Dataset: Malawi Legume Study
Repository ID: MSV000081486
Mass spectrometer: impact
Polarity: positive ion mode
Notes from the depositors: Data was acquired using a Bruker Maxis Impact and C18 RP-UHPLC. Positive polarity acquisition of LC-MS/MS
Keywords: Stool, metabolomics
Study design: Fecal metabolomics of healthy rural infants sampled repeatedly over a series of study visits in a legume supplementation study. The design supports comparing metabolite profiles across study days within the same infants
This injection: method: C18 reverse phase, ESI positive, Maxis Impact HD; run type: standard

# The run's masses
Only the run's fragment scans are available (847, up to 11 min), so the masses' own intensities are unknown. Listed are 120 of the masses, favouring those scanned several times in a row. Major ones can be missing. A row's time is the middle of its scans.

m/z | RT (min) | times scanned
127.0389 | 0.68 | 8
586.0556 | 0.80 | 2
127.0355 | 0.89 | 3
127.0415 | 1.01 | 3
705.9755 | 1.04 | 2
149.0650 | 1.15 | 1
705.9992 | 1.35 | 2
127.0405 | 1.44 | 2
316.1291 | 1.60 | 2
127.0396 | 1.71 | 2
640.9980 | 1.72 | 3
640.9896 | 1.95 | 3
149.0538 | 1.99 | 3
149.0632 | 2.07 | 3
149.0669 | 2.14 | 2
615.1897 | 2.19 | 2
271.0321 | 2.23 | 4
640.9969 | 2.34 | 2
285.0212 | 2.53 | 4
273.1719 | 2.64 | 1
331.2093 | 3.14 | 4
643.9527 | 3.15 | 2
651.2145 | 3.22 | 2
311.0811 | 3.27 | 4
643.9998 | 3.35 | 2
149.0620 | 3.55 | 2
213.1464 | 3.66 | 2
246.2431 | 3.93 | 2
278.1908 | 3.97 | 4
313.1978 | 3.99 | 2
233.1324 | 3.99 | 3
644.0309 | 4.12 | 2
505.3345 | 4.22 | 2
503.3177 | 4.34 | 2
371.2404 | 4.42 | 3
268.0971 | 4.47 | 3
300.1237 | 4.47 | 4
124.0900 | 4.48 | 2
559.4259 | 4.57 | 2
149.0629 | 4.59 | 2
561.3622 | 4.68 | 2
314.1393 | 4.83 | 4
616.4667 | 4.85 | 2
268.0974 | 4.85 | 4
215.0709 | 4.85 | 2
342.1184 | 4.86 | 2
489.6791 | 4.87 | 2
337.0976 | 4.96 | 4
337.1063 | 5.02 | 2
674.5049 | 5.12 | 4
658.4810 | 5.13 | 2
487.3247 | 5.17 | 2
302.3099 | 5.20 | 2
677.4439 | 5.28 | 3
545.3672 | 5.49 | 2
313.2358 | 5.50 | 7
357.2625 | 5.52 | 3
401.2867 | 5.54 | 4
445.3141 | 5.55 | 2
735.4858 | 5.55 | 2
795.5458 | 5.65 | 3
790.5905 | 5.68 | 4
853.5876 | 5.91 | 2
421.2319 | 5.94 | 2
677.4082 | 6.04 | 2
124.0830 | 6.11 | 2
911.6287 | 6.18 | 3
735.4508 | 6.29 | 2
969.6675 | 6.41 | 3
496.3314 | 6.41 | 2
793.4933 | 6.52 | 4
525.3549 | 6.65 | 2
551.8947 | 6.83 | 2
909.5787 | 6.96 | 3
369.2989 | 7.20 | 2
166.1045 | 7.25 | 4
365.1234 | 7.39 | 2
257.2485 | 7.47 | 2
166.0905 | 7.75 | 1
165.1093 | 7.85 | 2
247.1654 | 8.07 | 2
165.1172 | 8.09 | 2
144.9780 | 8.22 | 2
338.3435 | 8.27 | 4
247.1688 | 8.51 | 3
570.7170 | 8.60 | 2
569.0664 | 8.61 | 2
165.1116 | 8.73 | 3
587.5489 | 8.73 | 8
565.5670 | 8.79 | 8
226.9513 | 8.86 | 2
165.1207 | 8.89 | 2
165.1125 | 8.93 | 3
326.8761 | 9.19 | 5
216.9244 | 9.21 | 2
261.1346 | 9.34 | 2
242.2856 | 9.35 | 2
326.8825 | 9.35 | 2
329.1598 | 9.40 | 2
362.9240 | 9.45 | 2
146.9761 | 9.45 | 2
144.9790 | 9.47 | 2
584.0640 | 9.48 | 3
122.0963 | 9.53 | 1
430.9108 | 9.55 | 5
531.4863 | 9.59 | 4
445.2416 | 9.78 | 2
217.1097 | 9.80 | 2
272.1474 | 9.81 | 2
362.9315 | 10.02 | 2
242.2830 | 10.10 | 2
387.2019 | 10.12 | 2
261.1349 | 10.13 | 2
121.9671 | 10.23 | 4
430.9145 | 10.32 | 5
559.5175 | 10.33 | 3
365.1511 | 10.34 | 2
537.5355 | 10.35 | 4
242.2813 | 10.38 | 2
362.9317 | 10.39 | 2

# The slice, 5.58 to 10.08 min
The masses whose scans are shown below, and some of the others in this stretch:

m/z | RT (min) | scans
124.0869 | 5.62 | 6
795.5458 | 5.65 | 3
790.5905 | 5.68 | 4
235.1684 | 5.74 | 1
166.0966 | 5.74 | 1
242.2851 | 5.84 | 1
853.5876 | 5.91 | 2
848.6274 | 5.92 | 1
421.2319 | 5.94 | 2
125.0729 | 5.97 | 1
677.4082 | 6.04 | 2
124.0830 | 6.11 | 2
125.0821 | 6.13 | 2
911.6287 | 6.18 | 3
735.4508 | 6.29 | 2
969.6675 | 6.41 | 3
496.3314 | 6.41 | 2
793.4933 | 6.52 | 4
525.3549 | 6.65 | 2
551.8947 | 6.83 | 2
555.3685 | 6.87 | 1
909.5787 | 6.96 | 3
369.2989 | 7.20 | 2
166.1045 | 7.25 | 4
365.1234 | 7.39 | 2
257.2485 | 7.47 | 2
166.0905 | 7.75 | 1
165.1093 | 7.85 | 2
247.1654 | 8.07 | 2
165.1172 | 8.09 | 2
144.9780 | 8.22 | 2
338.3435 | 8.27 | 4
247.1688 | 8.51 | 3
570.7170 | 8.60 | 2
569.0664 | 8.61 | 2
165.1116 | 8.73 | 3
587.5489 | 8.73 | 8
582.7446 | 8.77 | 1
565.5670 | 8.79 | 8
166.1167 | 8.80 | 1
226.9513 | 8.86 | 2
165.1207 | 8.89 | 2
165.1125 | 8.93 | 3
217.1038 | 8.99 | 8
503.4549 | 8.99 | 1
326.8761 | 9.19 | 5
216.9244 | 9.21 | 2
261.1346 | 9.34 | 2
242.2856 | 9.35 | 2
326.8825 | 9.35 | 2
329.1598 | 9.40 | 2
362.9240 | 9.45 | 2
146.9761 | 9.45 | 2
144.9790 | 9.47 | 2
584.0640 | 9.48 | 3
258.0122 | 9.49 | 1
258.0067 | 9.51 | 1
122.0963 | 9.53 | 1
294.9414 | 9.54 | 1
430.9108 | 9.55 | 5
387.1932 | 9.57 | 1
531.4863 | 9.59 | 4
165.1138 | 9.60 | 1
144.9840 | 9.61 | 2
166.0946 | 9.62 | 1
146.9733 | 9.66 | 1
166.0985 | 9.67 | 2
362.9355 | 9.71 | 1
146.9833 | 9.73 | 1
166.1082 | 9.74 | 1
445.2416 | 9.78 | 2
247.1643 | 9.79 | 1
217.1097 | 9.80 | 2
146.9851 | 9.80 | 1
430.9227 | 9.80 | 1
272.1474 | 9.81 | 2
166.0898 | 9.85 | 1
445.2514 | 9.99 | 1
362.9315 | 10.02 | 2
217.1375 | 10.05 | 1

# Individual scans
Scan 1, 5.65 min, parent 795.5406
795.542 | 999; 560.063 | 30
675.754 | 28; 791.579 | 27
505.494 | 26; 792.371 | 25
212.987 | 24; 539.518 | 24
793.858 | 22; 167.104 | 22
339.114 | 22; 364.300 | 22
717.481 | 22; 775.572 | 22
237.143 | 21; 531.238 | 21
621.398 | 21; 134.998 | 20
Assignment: Ion formula probably C39H80NaO14+. This ion alone may not settle the call.

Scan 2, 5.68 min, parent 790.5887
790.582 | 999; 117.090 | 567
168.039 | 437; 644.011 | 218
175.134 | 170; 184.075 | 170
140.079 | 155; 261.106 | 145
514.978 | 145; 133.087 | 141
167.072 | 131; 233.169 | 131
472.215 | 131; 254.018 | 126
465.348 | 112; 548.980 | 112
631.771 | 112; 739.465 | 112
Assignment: Ion formula probably C39H84NO14+. This ion alone may not settle the call.

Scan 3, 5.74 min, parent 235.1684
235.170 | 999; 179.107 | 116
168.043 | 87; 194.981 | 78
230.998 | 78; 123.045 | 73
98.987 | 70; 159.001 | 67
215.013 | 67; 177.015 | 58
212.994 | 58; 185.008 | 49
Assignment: Ion formula probably C15H23O2+. A better scan would help confirm this.

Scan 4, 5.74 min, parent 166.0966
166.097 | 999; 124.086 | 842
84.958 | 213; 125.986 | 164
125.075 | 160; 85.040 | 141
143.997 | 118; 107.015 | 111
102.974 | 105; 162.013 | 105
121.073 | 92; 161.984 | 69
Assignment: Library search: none. Formula: undetermined. Mass differences fit C2H2O to 124.086. By mass alone: 85.040 C3H5N2O+.

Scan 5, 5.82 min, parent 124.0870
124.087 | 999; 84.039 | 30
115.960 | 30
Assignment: Ion formula probably C6H10N3+. A better scan would help confirm this.

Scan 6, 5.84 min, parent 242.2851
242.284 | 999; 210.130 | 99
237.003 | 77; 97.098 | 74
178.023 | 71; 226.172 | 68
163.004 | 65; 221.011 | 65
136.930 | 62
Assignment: Ion formula probably C16H36N+.

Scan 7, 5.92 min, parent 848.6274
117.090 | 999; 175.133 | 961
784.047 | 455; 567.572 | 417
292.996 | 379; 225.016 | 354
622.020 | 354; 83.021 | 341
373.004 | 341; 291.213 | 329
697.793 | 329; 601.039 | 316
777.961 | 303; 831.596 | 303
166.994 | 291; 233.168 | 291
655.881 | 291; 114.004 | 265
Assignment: Ion formula probably C42H90NO15+. This ion alone may not settle the call.

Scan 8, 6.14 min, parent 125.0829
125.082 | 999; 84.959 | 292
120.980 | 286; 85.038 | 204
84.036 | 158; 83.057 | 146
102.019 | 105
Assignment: Ion formula probably C5H9N4+. A better scan would help confirm this.

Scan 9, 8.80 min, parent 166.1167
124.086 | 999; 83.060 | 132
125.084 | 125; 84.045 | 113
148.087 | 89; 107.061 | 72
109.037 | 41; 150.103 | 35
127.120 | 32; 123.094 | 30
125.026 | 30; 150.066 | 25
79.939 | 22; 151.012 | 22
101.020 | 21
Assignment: Ion formula probably C8H13N4+. The selected precursor is its M+1 isotope peak.

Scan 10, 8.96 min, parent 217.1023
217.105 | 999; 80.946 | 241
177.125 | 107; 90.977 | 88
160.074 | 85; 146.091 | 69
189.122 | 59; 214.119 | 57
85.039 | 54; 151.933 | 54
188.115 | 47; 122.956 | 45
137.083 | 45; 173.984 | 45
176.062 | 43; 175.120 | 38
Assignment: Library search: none. Formula: undetermined. By mass alone: 146.091 C5H12N3O2+, 85.039 C3H5N2O+.

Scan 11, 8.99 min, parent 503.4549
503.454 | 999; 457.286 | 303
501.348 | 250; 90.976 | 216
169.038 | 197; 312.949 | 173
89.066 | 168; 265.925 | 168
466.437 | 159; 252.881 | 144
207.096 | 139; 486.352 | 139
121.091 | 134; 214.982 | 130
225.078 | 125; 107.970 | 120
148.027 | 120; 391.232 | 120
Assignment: Ion formula probably C28H55N8+.

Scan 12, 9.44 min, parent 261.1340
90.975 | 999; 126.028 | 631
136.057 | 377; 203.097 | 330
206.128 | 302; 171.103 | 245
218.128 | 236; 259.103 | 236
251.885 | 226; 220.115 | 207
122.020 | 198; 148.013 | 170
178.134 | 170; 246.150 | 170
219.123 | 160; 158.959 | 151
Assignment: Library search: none. Formula: undetermined. Mass differences fit C2H2O to 219.123, HNCO to 218.128.

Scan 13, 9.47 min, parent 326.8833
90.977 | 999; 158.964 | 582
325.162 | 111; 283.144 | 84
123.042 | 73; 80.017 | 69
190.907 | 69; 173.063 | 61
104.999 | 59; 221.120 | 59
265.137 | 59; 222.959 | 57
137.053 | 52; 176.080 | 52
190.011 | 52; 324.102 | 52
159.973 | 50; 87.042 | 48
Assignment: Likely inorganic or metal-containing ion. A better scan would help confirm this. (p = 0.53)

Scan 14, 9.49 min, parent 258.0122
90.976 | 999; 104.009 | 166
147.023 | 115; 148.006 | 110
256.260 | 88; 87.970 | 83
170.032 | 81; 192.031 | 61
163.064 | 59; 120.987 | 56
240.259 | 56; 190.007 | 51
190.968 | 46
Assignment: Likely inorganic or metal-containing ion. A better scan would help confirm this. (p = 0.66)

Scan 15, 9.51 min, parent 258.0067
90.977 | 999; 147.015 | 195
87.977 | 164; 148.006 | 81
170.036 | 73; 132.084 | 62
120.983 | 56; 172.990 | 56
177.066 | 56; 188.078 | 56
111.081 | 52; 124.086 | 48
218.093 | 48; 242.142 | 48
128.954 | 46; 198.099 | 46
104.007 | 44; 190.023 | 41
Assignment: Likely inorganic or metal-containing ion. A better scan would help confirm this. (p = 0.76)

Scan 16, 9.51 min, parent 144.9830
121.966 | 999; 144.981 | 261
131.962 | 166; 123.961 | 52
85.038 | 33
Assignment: Likely inorganic or metal-containing ion. (p = 0.80)

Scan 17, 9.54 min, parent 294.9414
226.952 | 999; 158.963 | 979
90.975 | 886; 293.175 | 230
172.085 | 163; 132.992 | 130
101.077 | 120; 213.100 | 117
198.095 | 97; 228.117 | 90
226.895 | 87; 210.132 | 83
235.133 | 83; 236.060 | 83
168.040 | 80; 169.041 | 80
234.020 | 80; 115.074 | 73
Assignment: Likely salt cluster ion. (p = 0.97)

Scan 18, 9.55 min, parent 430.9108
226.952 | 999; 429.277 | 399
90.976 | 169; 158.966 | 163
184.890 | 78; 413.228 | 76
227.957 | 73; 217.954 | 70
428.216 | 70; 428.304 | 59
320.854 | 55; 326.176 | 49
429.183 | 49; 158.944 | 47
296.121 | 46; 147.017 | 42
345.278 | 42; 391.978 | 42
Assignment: Likely salt cluster ion. A better scan would help confirm this. (p = 0.74)

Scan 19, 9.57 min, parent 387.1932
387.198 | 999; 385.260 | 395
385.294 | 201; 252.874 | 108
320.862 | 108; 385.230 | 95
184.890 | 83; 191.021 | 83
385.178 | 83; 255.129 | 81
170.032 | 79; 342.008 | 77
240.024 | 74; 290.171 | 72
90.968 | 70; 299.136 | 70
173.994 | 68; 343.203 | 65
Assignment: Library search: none. Formula: undetermined. Mass differences fit CO2 to 343.203.

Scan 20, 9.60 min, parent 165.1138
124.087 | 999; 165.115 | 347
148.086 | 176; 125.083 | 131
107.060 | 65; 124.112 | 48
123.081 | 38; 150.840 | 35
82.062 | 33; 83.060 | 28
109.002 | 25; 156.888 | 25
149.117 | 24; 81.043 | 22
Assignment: Ion formula probably C8H13N4+. A better scan would help confirm this. (p = 0.53)

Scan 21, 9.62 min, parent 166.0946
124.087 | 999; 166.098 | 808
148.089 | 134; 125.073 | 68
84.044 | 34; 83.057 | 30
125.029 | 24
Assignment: Ion formula probably C10H13O2+. The selected precursor is its M+1 isotope peak.

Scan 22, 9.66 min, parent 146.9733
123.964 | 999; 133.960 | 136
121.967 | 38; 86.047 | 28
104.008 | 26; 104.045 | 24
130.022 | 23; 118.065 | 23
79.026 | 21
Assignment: Likely inorganic or metal-containing ion. (p = 0.80)

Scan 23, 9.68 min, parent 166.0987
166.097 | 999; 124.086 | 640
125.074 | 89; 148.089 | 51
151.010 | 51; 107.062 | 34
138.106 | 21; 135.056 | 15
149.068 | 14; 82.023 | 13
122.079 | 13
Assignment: Ion formula probably C8H12N3O+. A better scan would help confirm this. (p = 0.59).
Structure candidates for C8H11N3O [M+H]+, most likely first:
0.04 N-(2,5-dimethylpyrimidin-4-yl)acetamide, CC(=O)Nc1nc(C)ncc1C (in silico)
0.03 N-(2,6-dimethylpyrimidin-4-yl)acetamide, CC(=O)Nc1cc(C)nc(C)n1 (in silico)
0.03 N-(4,6-dimethylpyrimidin-2-yl)acetamide, CC(=O)Nc1nc(C)cc(C)n1
0.90 none of these

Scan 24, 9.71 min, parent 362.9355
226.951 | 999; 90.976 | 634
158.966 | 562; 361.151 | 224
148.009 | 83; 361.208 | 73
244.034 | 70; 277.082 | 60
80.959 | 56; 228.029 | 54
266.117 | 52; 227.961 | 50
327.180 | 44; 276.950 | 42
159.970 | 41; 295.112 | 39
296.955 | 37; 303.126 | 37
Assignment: Likely inorganic or metal-containing ion. (p = 0.80)

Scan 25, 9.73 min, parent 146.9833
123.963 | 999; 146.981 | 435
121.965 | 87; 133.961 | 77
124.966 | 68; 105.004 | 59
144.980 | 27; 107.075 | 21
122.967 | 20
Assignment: Likely inorganic or metal-containing ion. (p = 0.80)

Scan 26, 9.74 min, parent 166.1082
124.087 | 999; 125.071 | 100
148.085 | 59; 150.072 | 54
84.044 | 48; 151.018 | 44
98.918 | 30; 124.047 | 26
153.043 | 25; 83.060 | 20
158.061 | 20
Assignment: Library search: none. Formula: undetermined.

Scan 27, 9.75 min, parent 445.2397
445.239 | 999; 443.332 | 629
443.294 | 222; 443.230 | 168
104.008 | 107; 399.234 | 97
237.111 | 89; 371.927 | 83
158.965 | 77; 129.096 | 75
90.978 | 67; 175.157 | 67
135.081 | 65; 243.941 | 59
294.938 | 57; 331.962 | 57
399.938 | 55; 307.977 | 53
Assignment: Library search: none. Formula: undetermined. Mass differences fit CH2O2 to 399.234. By mass alone: 135.081 C9H11O+.

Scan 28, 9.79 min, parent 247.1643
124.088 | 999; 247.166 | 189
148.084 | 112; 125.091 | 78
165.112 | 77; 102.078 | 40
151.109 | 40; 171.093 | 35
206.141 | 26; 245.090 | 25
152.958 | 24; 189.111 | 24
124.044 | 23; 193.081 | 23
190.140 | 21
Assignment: Peaks explained: 165.112 C8H13N4+, 124.088 C6H10N3+. Ion formula probably C12H19N6+. (p = 0.74)

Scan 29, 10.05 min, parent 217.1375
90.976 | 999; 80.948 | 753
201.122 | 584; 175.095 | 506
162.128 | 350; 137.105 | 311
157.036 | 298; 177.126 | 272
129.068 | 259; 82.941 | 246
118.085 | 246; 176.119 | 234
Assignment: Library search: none. Formula: undetermined.

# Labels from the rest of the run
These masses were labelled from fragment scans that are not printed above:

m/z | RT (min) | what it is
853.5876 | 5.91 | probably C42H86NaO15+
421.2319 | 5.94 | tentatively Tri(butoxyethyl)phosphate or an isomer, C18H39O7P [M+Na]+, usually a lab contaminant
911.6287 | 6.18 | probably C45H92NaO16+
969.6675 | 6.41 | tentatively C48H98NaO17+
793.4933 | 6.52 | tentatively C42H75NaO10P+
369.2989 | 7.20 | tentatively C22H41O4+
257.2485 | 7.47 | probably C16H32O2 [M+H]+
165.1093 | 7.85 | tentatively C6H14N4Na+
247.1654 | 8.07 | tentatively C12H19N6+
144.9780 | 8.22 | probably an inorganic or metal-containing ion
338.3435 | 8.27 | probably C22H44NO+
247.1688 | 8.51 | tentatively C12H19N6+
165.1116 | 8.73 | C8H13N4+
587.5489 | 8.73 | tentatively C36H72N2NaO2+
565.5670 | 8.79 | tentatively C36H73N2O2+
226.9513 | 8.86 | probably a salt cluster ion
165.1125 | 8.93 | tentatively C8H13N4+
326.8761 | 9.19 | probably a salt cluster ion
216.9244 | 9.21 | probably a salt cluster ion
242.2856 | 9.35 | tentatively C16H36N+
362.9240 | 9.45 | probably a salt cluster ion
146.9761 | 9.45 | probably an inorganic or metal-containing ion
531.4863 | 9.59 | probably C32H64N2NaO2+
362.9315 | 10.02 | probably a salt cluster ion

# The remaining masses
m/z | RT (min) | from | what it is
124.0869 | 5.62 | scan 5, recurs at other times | tentatively C6H10N3+ (perhaps background, or a peak's tail)
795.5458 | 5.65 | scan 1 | tentatively C39H80NaO14+
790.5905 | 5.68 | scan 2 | tentatively C39H84NO14+
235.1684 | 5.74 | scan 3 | tentatively C15H23O2+
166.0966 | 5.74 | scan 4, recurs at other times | unknown (perhaps background, or a peak's tail)
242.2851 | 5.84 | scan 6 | tentatively C16H36N+
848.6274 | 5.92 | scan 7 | tentatively C42H90NO15+
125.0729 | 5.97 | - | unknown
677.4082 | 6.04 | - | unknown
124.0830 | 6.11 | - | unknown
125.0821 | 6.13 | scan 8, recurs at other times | tentatively C5H9N4+ (perhaps background, or a peak's tail)
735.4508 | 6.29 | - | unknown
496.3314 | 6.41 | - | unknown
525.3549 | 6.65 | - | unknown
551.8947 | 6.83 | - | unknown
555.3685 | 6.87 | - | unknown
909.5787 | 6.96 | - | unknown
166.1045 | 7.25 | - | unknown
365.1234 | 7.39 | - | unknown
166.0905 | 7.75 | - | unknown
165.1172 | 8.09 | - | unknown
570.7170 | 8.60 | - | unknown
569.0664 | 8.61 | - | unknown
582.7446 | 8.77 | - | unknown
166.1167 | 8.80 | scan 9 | perhaps an isotope peak of C8H13N4+
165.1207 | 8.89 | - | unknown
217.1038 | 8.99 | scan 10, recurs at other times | unknown (perhaps background, or a peak's tail)
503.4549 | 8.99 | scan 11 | tentatively C28H55N8+
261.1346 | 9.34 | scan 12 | unknown
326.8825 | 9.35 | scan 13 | probably an inorganic or metal-containing ion
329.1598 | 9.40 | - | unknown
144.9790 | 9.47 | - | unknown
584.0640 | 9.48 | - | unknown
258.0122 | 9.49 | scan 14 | probably an inorganic or metal-containing ion
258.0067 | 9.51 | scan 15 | probably an inorganic or metal-containing ion
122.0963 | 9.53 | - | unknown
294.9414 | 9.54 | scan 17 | probably a salt cluster ion
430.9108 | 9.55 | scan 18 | probably a salt cluster ion
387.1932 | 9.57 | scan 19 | unknown
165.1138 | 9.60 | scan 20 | tentatively C8H13N4+
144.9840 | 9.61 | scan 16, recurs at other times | probably an inorganic or metal-containing ion (perhaps background, or a peak's tail)
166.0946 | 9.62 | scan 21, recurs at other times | perhaps an isotope peak of C10H13O2+ (perhaps background, or a peak's tail)
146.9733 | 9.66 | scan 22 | probably an inorganic or metal-containing ion
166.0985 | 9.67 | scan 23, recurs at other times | tentatively C8H12N3O+ (perhaps background, or a peak's tail)
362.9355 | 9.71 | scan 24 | probably an inorganic or metal-containing ion
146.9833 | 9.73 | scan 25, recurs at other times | probably an inorganic or metal-containing ion (perhaps background, or a peak's tail)
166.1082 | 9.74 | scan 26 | unknown
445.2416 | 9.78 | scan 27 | unknown
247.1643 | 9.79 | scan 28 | tentatively C12H19N6+
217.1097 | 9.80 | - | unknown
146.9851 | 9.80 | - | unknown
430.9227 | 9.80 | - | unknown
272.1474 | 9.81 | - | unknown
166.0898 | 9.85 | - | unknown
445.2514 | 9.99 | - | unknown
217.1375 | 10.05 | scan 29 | unknown